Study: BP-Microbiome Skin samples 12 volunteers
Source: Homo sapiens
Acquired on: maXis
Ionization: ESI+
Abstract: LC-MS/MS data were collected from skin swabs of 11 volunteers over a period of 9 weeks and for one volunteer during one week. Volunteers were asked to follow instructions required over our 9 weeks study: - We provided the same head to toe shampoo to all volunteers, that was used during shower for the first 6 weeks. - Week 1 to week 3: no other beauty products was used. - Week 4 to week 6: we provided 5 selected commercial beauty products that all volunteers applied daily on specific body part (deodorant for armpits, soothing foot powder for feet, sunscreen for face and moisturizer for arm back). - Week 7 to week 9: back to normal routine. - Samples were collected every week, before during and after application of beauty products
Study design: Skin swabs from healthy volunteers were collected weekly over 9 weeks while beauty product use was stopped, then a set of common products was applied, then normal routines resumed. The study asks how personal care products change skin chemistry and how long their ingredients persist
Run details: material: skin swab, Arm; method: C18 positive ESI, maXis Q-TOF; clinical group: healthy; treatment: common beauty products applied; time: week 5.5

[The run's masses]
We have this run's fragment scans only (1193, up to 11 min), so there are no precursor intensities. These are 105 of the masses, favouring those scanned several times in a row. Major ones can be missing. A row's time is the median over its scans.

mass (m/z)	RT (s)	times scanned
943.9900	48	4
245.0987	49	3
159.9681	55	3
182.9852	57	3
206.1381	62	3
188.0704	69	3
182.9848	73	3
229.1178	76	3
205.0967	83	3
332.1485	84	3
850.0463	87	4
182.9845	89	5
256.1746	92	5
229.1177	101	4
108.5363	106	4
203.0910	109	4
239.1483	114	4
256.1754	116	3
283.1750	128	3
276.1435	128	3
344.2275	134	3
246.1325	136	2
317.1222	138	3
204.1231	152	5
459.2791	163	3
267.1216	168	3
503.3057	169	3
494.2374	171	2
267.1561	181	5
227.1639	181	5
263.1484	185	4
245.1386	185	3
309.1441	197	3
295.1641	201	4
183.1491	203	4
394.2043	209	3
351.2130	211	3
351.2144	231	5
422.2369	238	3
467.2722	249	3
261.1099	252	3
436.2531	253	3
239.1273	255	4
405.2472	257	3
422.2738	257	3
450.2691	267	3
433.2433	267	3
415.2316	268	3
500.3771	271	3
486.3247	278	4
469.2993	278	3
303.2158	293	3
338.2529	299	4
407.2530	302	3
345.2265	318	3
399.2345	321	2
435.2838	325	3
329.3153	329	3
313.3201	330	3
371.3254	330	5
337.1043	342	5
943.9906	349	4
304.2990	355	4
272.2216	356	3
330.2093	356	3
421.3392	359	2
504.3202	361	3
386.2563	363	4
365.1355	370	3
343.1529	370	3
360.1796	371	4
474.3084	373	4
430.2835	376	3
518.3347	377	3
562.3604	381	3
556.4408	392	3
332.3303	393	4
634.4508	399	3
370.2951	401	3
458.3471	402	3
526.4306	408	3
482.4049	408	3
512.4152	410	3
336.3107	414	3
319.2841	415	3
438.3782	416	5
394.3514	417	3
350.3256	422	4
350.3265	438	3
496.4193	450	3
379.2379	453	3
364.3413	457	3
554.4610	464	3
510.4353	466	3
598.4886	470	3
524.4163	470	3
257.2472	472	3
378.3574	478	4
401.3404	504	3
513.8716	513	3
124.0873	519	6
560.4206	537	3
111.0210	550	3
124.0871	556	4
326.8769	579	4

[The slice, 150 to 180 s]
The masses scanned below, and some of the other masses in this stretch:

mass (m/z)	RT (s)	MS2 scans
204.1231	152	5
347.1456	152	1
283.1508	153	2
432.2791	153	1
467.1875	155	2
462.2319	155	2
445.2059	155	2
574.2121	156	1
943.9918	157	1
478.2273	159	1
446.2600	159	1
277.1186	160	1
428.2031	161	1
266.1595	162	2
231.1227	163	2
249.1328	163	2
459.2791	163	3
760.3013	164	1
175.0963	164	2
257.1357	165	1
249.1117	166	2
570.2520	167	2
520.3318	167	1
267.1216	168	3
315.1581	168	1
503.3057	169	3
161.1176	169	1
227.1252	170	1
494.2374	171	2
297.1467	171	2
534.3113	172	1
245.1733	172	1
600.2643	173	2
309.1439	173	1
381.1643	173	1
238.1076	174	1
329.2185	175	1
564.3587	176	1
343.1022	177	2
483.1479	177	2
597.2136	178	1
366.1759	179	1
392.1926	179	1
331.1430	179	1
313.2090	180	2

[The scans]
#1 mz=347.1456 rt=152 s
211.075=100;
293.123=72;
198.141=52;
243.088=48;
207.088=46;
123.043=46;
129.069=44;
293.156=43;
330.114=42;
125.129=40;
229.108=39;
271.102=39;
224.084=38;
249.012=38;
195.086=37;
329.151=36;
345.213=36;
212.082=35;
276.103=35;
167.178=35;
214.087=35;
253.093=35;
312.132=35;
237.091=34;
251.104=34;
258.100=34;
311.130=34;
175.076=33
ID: Best ion formula, uncertain: C19H23O6+. A better scan would help confirm this. Much of the strong signal is not assigned to this ion.

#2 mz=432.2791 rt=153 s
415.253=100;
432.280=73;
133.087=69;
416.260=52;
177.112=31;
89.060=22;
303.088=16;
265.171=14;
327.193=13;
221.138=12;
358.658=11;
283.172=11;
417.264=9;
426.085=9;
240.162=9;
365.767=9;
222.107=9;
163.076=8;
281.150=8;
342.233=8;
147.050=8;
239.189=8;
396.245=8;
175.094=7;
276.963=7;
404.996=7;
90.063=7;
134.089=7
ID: Best ion formula, uncertain: C18H42NO10+. Another ion of the same compound would help confirm this.
Annotated peaks: 89.060 C4H9O2+ | 163.076 C10H11O2+ | 177.112 C8H17O4+ | 221.138 C10H21O5+ | 415.253 C18H39O10+ | 432.280 C18H42NO10+ (precursor)

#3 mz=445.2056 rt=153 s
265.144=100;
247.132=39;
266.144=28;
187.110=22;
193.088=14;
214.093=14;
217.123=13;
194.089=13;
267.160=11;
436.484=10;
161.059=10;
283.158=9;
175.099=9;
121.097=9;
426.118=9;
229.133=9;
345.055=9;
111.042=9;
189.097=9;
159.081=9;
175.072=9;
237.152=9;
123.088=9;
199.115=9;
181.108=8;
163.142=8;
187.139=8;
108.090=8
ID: Likely dihydrophaseic acid 4-O-glucoside, CC(C=CC1(O)C2(C)COC1(C)CC(OC1OC(CO)C(O)C(O)C1O)C2)=CC(=O)O or a close isomer (C21H32O10, [M+H]+).
Annotated peaks: 159.081 C11H11O+ | 161.059 C10H9O2+ | 181.108 C7H17O5+ | 187.110 C13H15O+ | 217.123 C14H17O2+ | 247.132 C15H19O3+ | 265.144 C15H21O4+ | 267.160 C15H23O4+

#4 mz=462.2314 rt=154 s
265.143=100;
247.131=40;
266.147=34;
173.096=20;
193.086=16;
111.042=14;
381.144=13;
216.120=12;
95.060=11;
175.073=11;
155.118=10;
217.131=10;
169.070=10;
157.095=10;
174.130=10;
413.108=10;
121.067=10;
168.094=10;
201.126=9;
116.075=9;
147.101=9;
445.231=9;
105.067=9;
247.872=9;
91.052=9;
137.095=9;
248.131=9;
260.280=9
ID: Elutes with scan 3, and together they fit one molecule, C21H32O10, as [M+H]+ there and [M+NH4]+ here. Tentatively dihydrophaseic acid 4-O-glucoside, CC(C=CC1(O)C2(C)COC1(C)CC(OC1OC(CO)C(O)C(O)C1O)C2)=CC(=O)O or a related isomer (C21H32O10, [M+NH4]+).
Annotated peaks: 137.095 C9H13O+ | 147.101 C7H15O3+ | 169.070 C5H13O6+ | 173.096 C12H13O+ | 193.086 C11H13O3+ | 201.126 C14H17O+ | 247.131 C15H19O3+ | 265.143 C15H21O4+

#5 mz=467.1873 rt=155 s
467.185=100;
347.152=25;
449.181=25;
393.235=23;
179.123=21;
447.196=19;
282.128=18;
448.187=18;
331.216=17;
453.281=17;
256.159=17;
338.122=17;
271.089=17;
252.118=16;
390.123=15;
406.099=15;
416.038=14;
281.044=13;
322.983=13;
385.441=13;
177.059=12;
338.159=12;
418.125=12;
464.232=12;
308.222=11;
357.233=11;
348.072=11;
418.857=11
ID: Elutes with scan 3, and the two masses fit one molecule, C21H32O10, as [M+H]+ there and [M+Na]+ here. So this ion is probably C21H32NaO10+.

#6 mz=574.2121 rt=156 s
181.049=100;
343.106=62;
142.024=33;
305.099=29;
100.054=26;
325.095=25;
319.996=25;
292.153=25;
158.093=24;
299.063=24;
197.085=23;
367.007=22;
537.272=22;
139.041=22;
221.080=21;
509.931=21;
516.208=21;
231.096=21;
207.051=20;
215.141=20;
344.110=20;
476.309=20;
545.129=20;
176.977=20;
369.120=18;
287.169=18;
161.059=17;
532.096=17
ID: Best ion formula, uncertain: C25H36NO14+. A better scan would help confirm this.

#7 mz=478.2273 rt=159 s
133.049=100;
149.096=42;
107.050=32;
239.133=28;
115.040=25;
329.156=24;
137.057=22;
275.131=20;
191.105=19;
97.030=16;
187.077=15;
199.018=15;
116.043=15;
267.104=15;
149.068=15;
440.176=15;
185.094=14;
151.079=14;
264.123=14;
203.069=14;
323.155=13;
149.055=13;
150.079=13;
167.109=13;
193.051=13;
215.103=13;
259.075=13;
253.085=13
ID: Tentatively CC(CCc1ccc(O)cc1)OC1OC(COC2OCC(O)(CO)C2O)C(O)C(O)C1O or a related isomer (C21H32O11, [M+NH4]+).
Annotated peaks: 107.050 C7H7O+ | 115.040 C5H7O3+ | 133.049 C5H9O4+ | 149.096 C10H13O+ | 185.094 C13H13O+ | 187.077 C12H11O2+ | 193.051 C10H9O4+ | 203.069 C12H11O3+ | 253.085 C16H13O3+ | 259.075 C18H11O2+ | 329.156 C16H25O7+
Ranked candidates for C21H32O11 [M+NH4]+: 0.13 CC(CCc1ccc(O)cc1)OC1OC(COC2OCC(O)(CO)C2O)C(O)C(O)C1O | 0.06 CC(O)CCc1ccc(OC2OC(COC3OC(CO)C(O)C3O)C(O)C(O)C2O)cc1 | 0.03 CC(CCc1ccc(O)cc1)OC1OC(COC2OCC(O)C(O)C2O)C(O)C(O)C1O | 0.78 none of these

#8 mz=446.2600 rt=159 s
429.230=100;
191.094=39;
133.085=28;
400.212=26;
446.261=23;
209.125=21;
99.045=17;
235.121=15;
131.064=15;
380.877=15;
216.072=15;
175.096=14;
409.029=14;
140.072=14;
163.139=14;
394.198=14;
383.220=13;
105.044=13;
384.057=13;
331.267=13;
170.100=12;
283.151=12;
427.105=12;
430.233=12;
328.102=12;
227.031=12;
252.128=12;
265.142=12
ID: Fragments with one fitting formula: 140.072 C7H10NO2+.

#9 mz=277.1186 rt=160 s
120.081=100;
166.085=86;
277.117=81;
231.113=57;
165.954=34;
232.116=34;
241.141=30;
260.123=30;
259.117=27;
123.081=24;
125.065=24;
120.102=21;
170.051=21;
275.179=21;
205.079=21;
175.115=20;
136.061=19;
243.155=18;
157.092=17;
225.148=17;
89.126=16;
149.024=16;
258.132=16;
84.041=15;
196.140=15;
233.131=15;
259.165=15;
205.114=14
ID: C14H17N2O4+; most likely C14H16N2O4 as [M+H]+. No structure assigned.

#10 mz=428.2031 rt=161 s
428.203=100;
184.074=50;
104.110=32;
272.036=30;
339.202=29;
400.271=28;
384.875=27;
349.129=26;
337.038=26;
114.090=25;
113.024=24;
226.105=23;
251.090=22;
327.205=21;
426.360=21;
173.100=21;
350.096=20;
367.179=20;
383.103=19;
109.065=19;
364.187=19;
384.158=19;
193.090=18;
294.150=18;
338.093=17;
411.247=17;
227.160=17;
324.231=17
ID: Precursor loses CH2O2 + H2O to 364.187. Fragments with one fitting formula: 113.024 C5H5O3+.

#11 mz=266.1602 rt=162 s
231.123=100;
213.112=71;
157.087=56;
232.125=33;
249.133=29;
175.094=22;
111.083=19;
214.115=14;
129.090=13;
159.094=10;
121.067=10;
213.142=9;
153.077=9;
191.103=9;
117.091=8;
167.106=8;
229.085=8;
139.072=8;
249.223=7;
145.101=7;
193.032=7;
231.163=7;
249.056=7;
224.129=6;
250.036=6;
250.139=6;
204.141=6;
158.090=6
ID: Tentatively the lipid MG 8:1;O2 (C11H20O6, [M+NH4]+).
Annotated peaks: 117.091 C6H13O2+ | 129.090 C7H13O2+ | 153.077 C5H13O5+ | 157.087 C8H13O3+ | 167.106 C10H15O2+ | 213.112 C11H17O4+ | 231.123 C11H19O5+ | 249.133 C11H21O6+

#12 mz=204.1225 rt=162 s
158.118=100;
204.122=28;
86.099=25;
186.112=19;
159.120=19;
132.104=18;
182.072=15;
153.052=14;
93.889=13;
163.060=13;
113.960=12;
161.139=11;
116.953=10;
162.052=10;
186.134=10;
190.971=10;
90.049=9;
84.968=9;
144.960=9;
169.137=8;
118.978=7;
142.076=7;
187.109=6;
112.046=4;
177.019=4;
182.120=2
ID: Composition C9H18NO4+; not identified further.

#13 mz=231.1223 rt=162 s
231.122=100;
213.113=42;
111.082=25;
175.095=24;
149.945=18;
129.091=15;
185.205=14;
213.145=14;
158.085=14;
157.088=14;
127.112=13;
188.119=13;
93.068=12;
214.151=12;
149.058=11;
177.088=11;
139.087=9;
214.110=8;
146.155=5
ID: Comes out with scan 11, and the two masses fit one molecule, C11H20O6, as [M+NH4]+ there and [M+H-H2O]+ here. That would make the ion C11H19O5+.

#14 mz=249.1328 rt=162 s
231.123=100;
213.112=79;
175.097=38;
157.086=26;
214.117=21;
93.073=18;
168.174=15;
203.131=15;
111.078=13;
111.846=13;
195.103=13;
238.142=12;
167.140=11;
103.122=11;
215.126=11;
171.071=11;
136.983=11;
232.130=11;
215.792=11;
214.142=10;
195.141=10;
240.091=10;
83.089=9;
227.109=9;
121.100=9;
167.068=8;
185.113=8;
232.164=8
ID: Elutes with scan 11, and the two masses fit one molecule, C11H20O6, as [M+NH4]+ there and [M+H]+ here. The ion is then C11H21O6+.
Annotated peaks: 121.100 C9H13+ | 157.086 C8H13O3+ | 175.097 C8H15O4+ | 195.103 C11H15O3+ | 213.112 C11H17O4+ | 231.123 C11H19O5+

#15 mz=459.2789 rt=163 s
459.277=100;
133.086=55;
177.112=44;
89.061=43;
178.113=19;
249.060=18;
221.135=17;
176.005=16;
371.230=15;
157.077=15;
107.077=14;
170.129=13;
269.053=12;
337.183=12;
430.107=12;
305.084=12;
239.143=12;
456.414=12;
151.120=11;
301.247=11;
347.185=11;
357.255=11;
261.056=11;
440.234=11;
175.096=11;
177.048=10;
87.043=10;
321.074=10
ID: Likely decaethylene glycol, OCCOCCOCCOCCOCCOCCOCCOCCOCCOCCO (C20H42O11, [M+H]+).

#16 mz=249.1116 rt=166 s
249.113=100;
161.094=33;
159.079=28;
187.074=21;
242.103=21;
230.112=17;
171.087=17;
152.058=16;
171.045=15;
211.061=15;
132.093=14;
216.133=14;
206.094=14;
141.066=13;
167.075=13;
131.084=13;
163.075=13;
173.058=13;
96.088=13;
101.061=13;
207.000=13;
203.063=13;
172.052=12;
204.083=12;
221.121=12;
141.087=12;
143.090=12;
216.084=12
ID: Best ion formula, uncertain: C14H17O4+. Possibly formed in the source. Much of the strong signal is not assigned to this ion.

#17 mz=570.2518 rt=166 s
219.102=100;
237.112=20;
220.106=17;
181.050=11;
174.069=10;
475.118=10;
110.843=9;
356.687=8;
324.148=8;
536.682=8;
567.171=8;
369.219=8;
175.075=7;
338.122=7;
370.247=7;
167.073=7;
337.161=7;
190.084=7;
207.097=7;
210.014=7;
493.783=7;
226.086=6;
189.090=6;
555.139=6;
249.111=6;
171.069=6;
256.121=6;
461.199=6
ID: Best ion formula, uncertain: C27H40NO12+.
Annotated peaks: 175.075 C11H11O2+ | 181.050 C9H9O4+ | 189.090 C12H13O2+ | 190.084 C11H12NO2+ | 219.102 C13H15O3+ | 226.086 C14H12NO2+ | 237.112 C13H17O4+ | 249.111 C14H17O4+ | 337.161 C18H25O6+ | 338.122 C16H20NO7+ | 461.199 C21H33O11+
Ranked candidates for C27H36O12 [M+NH4]+: 0.13 5'-Methoxyisolariciresinol 3alpha-O-beta-glucopyranoside, COc1cc2c(cc1O)C(c1cc(OC)c(O)c(OC)c1)C(COC1OC(CO)C(O)C(O)C1O)C(CO)C2 | 0.07 COc1cc2c(cc1O)C(c1cc(OC)c(O)c(OC)c1)C(CO)C(COC1OC(CO)C(O)C(O)C1O)C2 | 0.80 none of these

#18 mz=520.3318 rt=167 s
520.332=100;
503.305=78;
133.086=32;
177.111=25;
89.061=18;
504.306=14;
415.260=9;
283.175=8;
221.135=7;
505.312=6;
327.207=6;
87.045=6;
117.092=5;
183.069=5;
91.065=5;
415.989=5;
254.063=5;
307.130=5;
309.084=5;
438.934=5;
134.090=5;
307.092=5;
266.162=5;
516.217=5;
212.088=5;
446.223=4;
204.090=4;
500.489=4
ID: Likely undecaethylene glycol, OCCOCCOCCOCCOCCOCCOCCOCCOCCOCCOCCO (C22H46O12, [M+NH4]+). Likely class: Organooxygen compounds.
Annotated peaks: 87.045 C4H7O2+ | 89.061 C4H9O2+ (*CCOCCO) | 117.092 C6H13O2+ | 133.086 C6H13O3+ (*CCOCCOCCO) | 177.111 C8H17O4+ (*CCOCCOCCOCCO) | 283.175 C12H27O7+ (*OCCOCCOCCOCCOCCOCCO) | 503.305 C22H47O12+ | 520.332 C22H50NO12+ (precursor)
Ranked candidates for C22H46O12 [M+NH4]+: 0.81 undecaethylene glycol, OCCOCCOCCOCCOCCOCCOCCOCCOCCOCCOCCO | 0.19 none of these

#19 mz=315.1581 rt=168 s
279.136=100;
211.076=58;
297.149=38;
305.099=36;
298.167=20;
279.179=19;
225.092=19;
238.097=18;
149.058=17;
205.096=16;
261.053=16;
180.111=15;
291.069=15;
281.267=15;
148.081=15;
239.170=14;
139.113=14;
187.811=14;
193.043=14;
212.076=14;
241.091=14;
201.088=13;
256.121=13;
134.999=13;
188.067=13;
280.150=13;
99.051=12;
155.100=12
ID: Best ion formula, uncertain: C19H23O4+. Much of the strong signal is not assigned to this ion.

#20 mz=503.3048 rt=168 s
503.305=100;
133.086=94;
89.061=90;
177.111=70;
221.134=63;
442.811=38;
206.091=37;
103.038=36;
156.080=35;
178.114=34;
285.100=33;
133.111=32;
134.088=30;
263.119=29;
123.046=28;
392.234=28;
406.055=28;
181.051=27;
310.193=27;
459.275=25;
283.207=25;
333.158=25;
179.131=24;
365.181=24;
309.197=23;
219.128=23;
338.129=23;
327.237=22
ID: Appears at about the same time as scan 18, and together they fit one molecule, C22H46O12, as [M+NH4]+ there and [M+H]+ here. Likely undecaethylene glycol, OCCOCCOCCOCCOCCOCCOCCOCCOCCOCCOCCO (C22H46O12, [M+H]+). Much of the strong signal is not assigned to this ion.

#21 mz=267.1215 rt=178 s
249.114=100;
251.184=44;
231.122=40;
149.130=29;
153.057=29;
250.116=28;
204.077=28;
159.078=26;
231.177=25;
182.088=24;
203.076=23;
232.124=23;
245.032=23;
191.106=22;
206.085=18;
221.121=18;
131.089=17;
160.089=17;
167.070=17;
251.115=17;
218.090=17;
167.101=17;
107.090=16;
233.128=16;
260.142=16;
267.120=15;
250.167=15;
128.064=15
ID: Best ion formula, uncertain: C14H19O5+. A better scan would help confirm this. Much of the strong signal is not assigned to this ion.

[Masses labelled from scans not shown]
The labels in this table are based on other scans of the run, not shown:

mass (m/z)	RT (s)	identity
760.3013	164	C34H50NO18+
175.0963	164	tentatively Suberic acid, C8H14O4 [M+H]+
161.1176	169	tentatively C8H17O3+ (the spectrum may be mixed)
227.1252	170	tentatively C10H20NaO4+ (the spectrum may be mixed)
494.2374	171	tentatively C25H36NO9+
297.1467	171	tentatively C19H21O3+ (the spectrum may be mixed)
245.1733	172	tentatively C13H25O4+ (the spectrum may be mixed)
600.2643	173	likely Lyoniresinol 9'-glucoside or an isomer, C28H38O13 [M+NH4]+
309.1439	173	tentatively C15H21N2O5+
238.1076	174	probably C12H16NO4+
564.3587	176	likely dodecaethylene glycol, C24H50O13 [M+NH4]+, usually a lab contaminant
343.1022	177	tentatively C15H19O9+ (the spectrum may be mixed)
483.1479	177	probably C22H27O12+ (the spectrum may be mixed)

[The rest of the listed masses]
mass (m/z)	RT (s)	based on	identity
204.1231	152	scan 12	probably C9H18NO4+
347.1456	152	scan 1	tentatively C19H23O6+ (the spectrum may be mixed)
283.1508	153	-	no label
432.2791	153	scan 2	tentatively C18H42NO10+, in a PEG-type series, so probably a contaminant
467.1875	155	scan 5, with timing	probably [M+Na]+ of the molecule that gives 445.2059 (likely dihydrophaseic acid 4-O-glucoside or an isomer)
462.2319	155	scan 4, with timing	probably [M+NH4]+ of the molecule that gives 445.2059 (likely dihydrophaseic acid 4-O-glucoside or an isomer)
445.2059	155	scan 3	likely dihydrophaseic acid 4-O-glucoside or an isomer, C21H32O10 [M+H]+
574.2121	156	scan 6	tentatively C25H36NO14+
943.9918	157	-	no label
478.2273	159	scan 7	tentatively CC(CCc1ccc(O)cc1)OC1OC(COC2OCC(O)(CO)C2O)C(O)C(O)C1O or an isomer, C21H32O11 [M+NH4]+
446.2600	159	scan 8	no label
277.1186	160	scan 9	probably C14H16N2O4 [M+H]+
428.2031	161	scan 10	no label
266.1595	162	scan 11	tentatively MG 8:1;O2, C11H20O6 [M+NH4]+
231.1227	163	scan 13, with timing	probably [M+H-H2O]+ of the molecule that gives 266.1595 (tentatively MG 8:1;O2)
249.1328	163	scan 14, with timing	probably [M+H]+ of the molecule that gives 266.1595 (tentatively MG 8:1;O2)
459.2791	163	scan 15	likely decaethylene glycol, C20H42O11 [M+H]+, usually a lab contaminant
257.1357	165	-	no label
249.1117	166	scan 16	tentatively C14H17O4+ (the spectrum may be mixed)
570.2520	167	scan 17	tentatively C27H40NO12+
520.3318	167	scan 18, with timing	probably [M+NH4]+ of the molecule that gives 503.3057 (likely undecaethylene glycol), usually a lab contaminant
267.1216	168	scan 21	tentatively C14H19O5+ (the spectrum may be mixed)
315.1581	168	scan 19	tentatively C19H23O4+ (the spectrum may be mixed)
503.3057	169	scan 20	likely undecaethylene glycol, C22H46O12 [M+H]+ (the spectrum may be mixed), usually a lab contaminant
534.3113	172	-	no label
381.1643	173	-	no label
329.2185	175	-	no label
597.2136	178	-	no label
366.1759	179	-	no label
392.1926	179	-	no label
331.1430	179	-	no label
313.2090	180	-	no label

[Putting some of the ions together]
- At 155 s, 3 masses probably come from one molecule, likely dihydrophaseic acid 4-O-glucoside or an isomer (C21H32O10): 445.2059 [M+H]+, 467.1875 [M+Na]+ and 462.2319 [M+NH4]+.
- At 162 s, 3 masses probably come from one molecule, tentatively MG 8:1;O2 (C11H20O6): 266.1595 [M+NH4]+, 249.1328 [M+H]+ and 231.1227 [M+H-H2O]+.
- At 169 s, 2 masses probably come from one molecule, likely undecaethylene glycol (C22H46O12), usually a lab contaminant: 503.3057 [M+H]+ and 520.3318 [M+NH4]+.